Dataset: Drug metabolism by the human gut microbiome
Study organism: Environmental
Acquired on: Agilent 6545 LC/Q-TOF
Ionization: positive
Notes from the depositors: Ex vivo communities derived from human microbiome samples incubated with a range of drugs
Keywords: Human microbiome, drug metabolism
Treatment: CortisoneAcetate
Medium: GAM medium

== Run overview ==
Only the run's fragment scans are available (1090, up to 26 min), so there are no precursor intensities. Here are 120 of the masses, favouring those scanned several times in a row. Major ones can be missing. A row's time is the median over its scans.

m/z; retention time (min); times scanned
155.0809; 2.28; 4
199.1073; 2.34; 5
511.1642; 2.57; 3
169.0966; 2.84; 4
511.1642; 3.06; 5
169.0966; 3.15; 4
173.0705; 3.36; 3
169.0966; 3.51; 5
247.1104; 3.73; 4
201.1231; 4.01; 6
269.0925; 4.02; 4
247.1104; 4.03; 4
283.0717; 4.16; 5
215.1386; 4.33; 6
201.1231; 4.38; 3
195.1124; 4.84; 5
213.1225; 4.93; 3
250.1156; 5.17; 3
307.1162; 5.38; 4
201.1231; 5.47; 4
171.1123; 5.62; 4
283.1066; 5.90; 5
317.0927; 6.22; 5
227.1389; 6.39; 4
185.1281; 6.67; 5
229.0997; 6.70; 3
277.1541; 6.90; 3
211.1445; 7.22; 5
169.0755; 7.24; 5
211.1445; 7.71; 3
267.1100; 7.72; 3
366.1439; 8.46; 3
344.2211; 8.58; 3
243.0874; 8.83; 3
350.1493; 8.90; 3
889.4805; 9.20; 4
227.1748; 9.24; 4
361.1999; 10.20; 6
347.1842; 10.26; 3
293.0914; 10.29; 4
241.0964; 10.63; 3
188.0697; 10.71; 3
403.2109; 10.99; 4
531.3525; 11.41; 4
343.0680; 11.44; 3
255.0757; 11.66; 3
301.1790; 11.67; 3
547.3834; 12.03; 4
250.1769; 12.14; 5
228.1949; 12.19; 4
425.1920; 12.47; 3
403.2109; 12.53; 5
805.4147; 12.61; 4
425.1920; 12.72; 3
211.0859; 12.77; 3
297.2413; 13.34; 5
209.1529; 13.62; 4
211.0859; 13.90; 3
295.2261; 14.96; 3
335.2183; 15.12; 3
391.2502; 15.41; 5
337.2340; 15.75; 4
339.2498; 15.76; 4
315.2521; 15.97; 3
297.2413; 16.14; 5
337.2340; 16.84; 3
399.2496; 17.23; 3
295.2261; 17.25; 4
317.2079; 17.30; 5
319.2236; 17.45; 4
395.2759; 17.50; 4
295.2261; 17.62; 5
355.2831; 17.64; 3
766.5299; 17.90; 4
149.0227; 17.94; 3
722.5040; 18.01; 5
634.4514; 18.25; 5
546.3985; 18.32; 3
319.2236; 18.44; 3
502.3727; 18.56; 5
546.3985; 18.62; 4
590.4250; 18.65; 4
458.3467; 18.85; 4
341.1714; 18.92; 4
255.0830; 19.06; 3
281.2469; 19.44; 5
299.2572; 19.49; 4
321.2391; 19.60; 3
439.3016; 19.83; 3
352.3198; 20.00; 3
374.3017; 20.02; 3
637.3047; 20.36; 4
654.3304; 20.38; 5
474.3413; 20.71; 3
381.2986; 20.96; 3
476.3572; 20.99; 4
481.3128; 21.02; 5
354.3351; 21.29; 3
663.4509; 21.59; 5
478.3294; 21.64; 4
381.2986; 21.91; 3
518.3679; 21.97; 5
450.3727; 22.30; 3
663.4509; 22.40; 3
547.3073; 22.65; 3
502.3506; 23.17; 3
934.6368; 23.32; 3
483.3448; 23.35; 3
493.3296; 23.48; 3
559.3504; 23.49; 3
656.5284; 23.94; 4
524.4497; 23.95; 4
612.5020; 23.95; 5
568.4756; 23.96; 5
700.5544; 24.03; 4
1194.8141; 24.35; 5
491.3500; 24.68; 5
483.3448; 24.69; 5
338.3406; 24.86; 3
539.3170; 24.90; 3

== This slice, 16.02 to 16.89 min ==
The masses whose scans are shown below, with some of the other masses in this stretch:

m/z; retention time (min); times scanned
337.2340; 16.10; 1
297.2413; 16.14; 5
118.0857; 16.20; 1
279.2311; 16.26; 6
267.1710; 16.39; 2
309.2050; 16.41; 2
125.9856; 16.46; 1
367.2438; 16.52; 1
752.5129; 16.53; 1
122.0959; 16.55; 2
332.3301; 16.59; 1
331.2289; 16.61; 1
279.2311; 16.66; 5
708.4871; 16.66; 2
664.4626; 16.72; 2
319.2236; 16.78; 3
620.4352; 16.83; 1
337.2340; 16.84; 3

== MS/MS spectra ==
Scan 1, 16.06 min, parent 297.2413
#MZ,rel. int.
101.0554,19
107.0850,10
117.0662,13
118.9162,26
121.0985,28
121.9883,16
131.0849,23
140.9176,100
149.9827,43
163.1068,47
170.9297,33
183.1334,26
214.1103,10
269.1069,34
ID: Ion formula probably C18H33O3+. A better scan would help confirm this. Much of the strong signal is not assigned to this ion.

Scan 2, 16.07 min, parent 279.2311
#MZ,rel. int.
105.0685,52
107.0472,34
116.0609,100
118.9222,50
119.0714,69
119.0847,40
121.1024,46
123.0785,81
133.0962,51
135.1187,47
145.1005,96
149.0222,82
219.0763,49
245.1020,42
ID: Ion formula probably C18H31O2+. Much of the strong signal is not assigned to this ion.

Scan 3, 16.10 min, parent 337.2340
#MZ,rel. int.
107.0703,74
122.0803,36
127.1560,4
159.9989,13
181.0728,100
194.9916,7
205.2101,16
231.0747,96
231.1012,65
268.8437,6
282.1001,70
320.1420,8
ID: Low-mass fragments fit 122.0803 C4H12NO3+, 107.0703 C4H11O3+. Formula: undetermined. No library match.

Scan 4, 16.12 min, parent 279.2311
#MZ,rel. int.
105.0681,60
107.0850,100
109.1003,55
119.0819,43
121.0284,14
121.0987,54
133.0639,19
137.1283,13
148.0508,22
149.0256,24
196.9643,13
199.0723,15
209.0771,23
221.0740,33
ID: Likely formula C18H30O2 ([M+H]+, ion C18H31O2+). Much of the strong signal is not assigned to this ion.

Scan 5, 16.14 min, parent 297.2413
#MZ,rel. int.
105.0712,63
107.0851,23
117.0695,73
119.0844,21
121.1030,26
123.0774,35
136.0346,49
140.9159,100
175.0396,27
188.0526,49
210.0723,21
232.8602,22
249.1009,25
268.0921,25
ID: Ion formula probably C18H33O3+. Much of the strong signal is not assigned to this ion.

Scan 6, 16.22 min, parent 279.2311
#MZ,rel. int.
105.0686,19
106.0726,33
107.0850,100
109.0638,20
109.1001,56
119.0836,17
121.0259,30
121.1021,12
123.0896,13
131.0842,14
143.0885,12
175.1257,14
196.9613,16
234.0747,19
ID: Likely formula C18H30O2 ([M+H]+, ion C18H31O2+).
Peak assignments: 131.0842 = C10H11+; 109.1001 = C8H13+; 109.0638 = C7H9O+; 107.0850 = C8H11+; 105.0686 = C8H9+

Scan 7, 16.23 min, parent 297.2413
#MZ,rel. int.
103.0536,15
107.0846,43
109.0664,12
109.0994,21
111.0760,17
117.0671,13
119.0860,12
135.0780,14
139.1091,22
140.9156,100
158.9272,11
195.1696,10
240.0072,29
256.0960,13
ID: Ion formula probably C18H33O3+. Much of the strong signal is not assigned to this ion.

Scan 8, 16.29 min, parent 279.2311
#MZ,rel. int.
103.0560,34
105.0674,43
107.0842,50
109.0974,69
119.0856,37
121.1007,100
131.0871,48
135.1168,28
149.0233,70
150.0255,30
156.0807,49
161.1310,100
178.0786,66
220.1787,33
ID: Likely formula C18H30O2 ([M+H]+, ion C18H31O2+). Much of the strong signal is not assigned to this ion.

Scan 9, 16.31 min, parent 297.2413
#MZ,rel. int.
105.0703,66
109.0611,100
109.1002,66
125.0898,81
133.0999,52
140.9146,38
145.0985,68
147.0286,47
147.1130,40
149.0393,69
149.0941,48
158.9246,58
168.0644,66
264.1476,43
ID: Ion formula probably C18H33O3+. Much of the strong signal is not assigned to this ion.

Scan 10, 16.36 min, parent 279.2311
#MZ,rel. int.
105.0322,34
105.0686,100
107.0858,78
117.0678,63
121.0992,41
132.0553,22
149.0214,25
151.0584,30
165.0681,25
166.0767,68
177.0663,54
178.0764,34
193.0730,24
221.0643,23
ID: Likely formula C18H30O2 ([M+H]+, ion C18H31O2+). Much of the strong signal is not assigned to this ion.

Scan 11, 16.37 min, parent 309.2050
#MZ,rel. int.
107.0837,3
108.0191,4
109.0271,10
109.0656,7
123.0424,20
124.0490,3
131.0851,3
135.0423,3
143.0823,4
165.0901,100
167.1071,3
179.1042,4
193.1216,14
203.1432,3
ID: Likely formula C18H28O4 ([M+H]+, ion C18H29O4+).
Peak assignments: 193.1216 = C12H17O2+; 165.0901 = C10H13O2+; 123.0424 = C7H7O2+; 109.0271 = C6H5O2+

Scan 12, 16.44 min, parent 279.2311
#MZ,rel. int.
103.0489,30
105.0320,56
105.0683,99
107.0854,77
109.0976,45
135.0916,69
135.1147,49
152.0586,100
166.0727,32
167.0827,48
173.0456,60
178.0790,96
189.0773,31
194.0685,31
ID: Ion formula probably C18H31O2+. Much of the strong signal is not assigned to this ion.

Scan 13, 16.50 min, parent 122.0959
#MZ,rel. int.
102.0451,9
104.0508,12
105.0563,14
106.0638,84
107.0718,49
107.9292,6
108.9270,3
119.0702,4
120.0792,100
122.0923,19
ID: The ion is C8H12N+.
Peak assignments: 107.0718 = C7H9N+•; 106.0638 = C7H8N+ (CH4 lost)

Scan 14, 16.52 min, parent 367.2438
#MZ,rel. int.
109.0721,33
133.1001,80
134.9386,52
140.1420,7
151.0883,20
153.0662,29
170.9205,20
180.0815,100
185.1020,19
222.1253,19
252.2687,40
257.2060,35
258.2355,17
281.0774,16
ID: Low-mass fragments fit 140.1420 C9H18N+, 133.1001 C10H13+. Formula: undetermined. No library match.

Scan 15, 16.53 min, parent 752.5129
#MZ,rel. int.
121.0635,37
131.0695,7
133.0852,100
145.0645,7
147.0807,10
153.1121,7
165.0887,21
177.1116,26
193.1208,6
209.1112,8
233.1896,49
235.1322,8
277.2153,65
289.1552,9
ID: [M+NH4]+ of C38H70O13; a weak lead is CC(C)(C)CC(C)(C)c1ccc(OCCOCCOCCOCCOCCOCCOCCOCCOCCOCCOCCOCCO)cc1 or something close to it.
Possible structures for C38H70O13 [M+NH4]+ (probability): 42% CC(C)(C)CC(C)(C)c1ccc(OCCOCCOCCOCCOCCOCCOCCOCCOCCOCCOCCOCCO)cc1; 17% CCCCCCCCc1ccc(OCCOCCOCCOCCOCCOCCOCCOCCOCCOCCOCCOCCO)cc1; 41% not listed
Peak assignments: 289.1552 = C21H21O+; 277.2153 = C18H29O2+; 235.1322 = C14H19O3+; 233.1896 = C16H25O+; 193.1208 = C12H17O2+; 177.1116 = C8H17O4+; 147.0807 = C10H11O+; 145.0645 = C10H9O+; 133.0852 = C6H13O3+; 131.0695 = C6H11O3+; 121.0635 = C8H9O+

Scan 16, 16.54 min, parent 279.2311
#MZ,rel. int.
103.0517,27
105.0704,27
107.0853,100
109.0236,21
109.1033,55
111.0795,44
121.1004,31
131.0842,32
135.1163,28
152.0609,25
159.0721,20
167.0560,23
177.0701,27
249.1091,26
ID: Likely formula C18H30O2 ([M+H]+, ion C18H31O2+).
Peak assignments: 135.1163 = C10H15+; 131.0842 = C10H11+; 121.1004 = C9H13+; 111.0795 = C7H11O+; 107.0853 = C8H11+; 105.0704 = C8H9+

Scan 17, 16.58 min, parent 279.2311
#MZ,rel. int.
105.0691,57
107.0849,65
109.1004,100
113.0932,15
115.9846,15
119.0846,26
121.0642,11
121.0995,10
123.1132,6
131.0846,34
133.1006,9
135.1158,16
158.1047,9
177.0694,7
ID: The ion is C18H31O2+.
Peak assignments: 135.1158 = C10H15+; 133.1006 = C10H13+; 131.0846 = C10H11+; 121.0995 = C9H13+; 121.0642 = C8H9O+; 119.0846 = C9H11+; 109.1004 = C8H13+; 107.0849 = C8H11+; 105.0691 = C8H9+

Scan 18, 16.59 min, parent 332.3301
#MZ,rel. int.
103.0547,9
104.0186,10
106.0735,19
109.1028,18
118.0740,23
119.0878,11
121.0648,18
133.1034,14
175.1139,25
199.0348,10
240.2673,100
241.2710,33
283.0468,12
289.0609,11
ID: [M]+ of C23H42N; a weak lead is Benzyl-dimethyl-tetradecylammonium, CCCCCCCCCCCCCC[N+](C)(C)Cc1ccccc1 or something close to it. Much of the strong signal is not assigned to this ion.

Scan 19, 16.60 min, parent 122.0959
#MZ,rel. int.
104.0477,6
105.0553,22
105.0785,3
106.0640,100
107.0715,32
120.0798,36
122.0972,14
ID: [M+H]+ of C8H11N; a weak lead is N,N-Dimethylaniline, CN(C)c1ccccc1 or something close to it.
Possible structures for C8H11N [M+H]+ (probability): 29% N,N-Dimethylaniline, CN(C)c1ccccc1; 5% 2,4,6-Trimethylpyridine, Cc1cc(C)nc(C)c1; 66% not listed
Peak assignments: 107.0715 = C7H9N+•; 106.0640 = C7H8N+ (CH4 lost)

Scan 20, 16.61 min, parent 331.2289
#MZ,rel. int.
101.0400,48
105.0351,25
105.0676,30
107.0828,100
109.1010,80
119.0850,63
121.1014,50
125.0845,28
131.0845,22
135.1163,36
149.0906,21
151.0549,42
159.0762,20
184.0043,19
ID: Low-mass fragments fit 149.0906 C5H13N2O3+, 131.0845 C10H11+, 121.1014 C9H13+, 119.0850 C9H11+, 109.1010 C8H13+. Formula: undetermined. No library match.

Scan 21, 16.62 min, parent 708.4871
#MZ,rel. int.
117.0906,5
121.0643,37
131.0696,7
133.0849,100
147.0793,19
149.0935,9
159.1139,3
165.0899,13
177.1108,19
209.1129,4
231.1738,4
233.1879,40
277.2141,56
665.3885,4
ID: Likely formula C36H66O12 ([M+NH4]+, ion C36H70NO12+).
Possible structures for C36H66O12 [M+NH4]+ (probability): 44% Octoxynol-11, CC(C)(C)CC(C)(C)c1ccc(OCCOCCOCCOCCOCCOCCOCCOCCOCCOCCOCCO)cc1; 20% CCCCCCCCc1ccc(OCCOCCOCCOCCOCCOCCOCCOCCOCCOCCOCCO)cc1; 36% not listed
Peak assignments: 277.2141 = C18H29O2+; 233.1879 = C16H25O+; 177.1108 = C8H17O4+; 165.0899 = C10H13O2+; 147.0793 = C10H11O+; 133.0849 = C6H13O3+; 131.0696 = C6H11O3+; 121.0643 = C8H9O+; 117.0906 = C6H13O2+

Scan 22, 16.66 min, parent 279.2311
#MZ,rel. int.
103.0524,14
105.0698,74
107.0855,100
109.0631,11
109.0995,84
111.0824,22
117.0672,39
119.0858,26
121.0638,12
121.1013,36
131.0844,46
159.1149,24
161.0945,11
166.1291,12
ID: The ion is C18H31O2+.
Peak assignments: 131.0844 = C10H11+; 121.1013 = C9H13+; 121.0638 = C8H9O+; 119.0858 = C9H11+; 109.0995 = C8H13+; 109.0631 = C7H9O+; 107.0855 = C8H11+; 105.0698 = C8H9+

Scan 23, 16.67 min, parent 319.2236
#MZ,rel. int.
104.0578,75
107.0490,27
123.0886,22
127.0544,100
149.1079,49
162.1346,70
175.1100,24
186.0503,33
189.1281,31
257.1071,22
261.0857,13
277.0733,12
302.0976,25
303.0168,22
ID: Ion formula probably C18H32NaO3+. Another ion of the same compound would help confirm this. Much of the strong signal is not assigned to this ion.

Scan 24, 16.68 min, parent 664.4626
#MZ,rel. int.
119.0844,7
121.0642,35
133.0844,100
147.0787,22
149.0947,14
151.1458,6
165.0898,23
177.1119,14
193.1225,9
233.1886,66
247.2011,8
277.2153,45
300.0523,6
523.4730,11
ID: Likely formula C34H62O11 ([M+NH4]+, ion C34H66NO11+).
Possible structures for C34H62O11 [M+NH4]+ (probability): 47% Oxtoxynol-10, CC(C)(C)CC(C)(C)c1ccc(OCCOCCOCCOCCOCCOCCOCCOCCOCCOCCO)cc1; 9% CCCCCCCCc1ccc(OCCOCCOCCOCCOCCOCCOCCOCCOCCOCCO)cc1; 3% CCCCCC(C)(C)c1ccc(OCCOCCOCCOCCOCCOCCOCCOCCOCCOCCO)cc1; 41% not listed
Peak assignments: 523.4730 = C33H63O4+; 300.0523 = C8H14NO11+; 277.2153 = C18H29O2+; 233.1886 = C16H25O+; 193.1225 = C12H17O2+; 177.1119 = C8H17O4+; 165.0898 = C10H13O2+; 149.0947 = C10H13O+; 147.0787 = C10H11O+; 133.0844 = C6H13O3+; 121.0642 = C8H9O+; 119.0844 = C9H11+

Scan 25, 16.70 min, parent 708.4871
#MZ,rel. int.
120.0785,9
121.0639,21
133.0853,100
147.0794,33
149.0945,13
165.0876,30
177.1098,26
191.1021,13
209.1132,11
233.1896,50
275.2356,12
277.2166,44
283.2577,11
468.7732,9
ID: Likely formula C36H66O12 ([M+NH4]+, ion C36H70NO12+).
Possible structures for C36H66O12 [M+NH4]+ (probability): 44% Octoxynol-11, CC(C)(C)CC(C)(C)c1ccc(OCCOCCOCCOCCOCCOCCOCCOCCOCCOCCOCCO)cc1; 20% CCCCCCCCc1ccc(OCCOCCOCCOCCOCCOCCOCCOCCOCCOCCOCCO)cc1; 36% not listed
Peak assignments: 277.2166 = C18H29O2+; 275.2356 = C19H31O+; 233.1896 = C16H25O+; 149.0945 = C10H13O+; 147.0794 = C10H11O+; 133.0853 = C6H13O3+; 121.0639 = C8H9O+

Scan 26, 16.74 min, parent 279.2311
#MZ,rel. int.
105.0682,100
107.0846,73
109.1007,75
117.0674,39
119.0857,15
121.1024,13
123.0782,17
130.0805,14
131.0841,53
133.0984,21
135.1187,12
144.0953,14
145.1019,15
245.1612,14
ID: The ion is C18H31O2+. A better scan would help confirm this.
Peak assignments: 131.0841 = C10H11+; 119.0857 = C9H11+; 109.1007 = C8H13+; 107.0846 = C8H11+; 105.0682 = C8H9+

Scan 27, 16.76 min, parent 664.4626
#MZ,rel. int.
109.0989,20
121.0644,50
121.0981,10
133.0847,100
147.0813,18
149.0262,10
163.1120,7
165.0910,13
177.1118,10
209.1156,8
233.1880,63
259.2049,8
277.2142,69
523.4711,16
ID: Likely formula C34H62O11 ([M+NH4]+, ion C34H66NO11+).
Possible structures for C34H62O11 [M+NH4]+ (probability): 47% Oxtoxynol-10, CC(C)(C)CC(C)(C)c1ccc(OCCOCCOCCOCCOCCOCCOCCOCCOCCOCCO)cc1; 9% CCCCCCCCc1ccc(OCCOCCOCCOCCOCCOCCOCCOCCOCCOCCO)cc1; 3% CCCCCC(C)(C)c1ccc(OCCOCCOCCOCCOCCOCCOCCOCCOCCOCCO)cc1; 41% not listed
Peak assignments: 523.4711 = C33H63O4+; 277.2142 = C18H29O2+; 259.2049 = C18H27O+; 233.1880 = C16H25O+; 209.1156 = C12H17O3+; 177.1118 = C8H17O4+; 165.0910 = C10H13O2+; 163.1120 = C11H15O+; 133.0847 = C6H13O3+; 121.0644 = C8H9O+

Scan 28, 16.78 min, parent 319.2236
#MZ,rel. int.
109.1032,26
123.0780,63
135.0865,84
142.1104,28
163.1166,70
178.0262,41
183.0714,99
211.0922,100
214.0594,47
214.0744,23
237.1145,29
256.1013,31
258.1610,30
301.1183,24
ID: Ion formula probably C18H32NaO3+. Another ion of the same compound would help confirm this. Much of the strong signal is not assigned to this ion.

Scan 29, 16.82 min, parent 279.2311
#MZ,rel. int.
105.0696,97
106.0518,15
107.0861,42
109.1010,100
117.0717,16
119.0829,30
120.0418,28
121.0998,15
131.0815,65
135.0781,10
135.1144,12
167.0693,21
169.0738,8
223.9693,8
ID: Likely formula C18H30O2 ([M+H]+, ion C18H31O2+). A better scan would help confirm this.
Peak assignments: 121.0998 = C9H13+; 109.1010 = C8H13+; 107.0861 = C8H11+; 105.0696 = C8H9+

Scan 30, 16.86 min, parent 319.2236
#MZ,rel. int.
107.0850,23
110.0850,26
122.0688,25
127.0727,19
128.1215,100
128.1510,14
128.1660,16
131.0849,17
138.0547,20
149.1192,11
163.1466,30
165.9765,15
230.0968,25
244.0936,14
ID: Ion formula probably C18H32NaO3+. Another ion of the same compound would help confirm this. Much of the strong signal is not assigned to this ion.

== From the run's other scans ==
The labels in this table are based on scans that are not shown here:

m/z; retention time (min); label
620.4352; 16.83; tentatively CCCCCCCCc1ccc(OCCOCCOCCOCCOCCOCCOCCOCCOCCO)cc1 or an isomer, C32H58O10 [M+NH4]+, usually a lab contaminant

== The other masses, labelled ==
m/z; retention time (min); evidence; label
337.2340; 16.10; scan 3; not assigned
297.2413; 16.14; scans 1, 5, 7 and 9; tentatively C18H33O3+ (the spectrum may be mixed)
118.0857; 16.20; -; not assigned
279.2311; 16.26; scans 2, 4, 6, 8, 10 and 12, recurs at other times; probably C18H30O2 [M+H]+ (the spectrum may be mixed) (perhaps background, or a peak's tail)
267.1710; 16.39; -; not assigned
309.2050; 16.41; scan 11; probably C18H28O4 [M+H]+
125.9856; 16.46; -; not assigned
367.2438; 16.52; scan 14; not assigned
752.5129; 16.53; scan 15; tentatively CC(C)(C)CC(C)(C)c1ccc(OCCOCCOCCOCCOCCOCCOCCOCCOCCOCCOCCOCCO)cc1 or an isomer, C38H70O13 [M+NH4]+, usually a lab contaminant
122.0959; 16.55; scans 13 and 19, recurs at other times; tentatively N,N-Dimethylaniline or an isomer, C8H11N [M+H]+, usually a lab contaminant (perhaps background, or a peak's tail)
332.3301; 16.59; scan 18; tentatively Benzyl-dimethyl-tetradecylammonium or an isomer, C23H42N [M]+ (the spectrum may be mixed), usually a lab contaminant
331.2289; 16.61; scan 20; not assigned
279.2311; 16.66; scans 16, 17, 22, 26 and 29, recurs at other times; probably C18H30O2 [M+H]+ (perhaps background, or a peak's tail)
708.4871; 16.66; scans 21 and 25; probably C36H66O12 [M+NH4]+, in a PEG-type series, so probably a contaminant
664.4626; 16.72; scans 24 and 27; probably C34H62O11 [M+NH4]+, in a PEG-type series, so probably a contaminant
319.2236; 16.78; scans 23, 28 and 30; tentatively C18H32NaO3+ (the spectrum may be mixed)
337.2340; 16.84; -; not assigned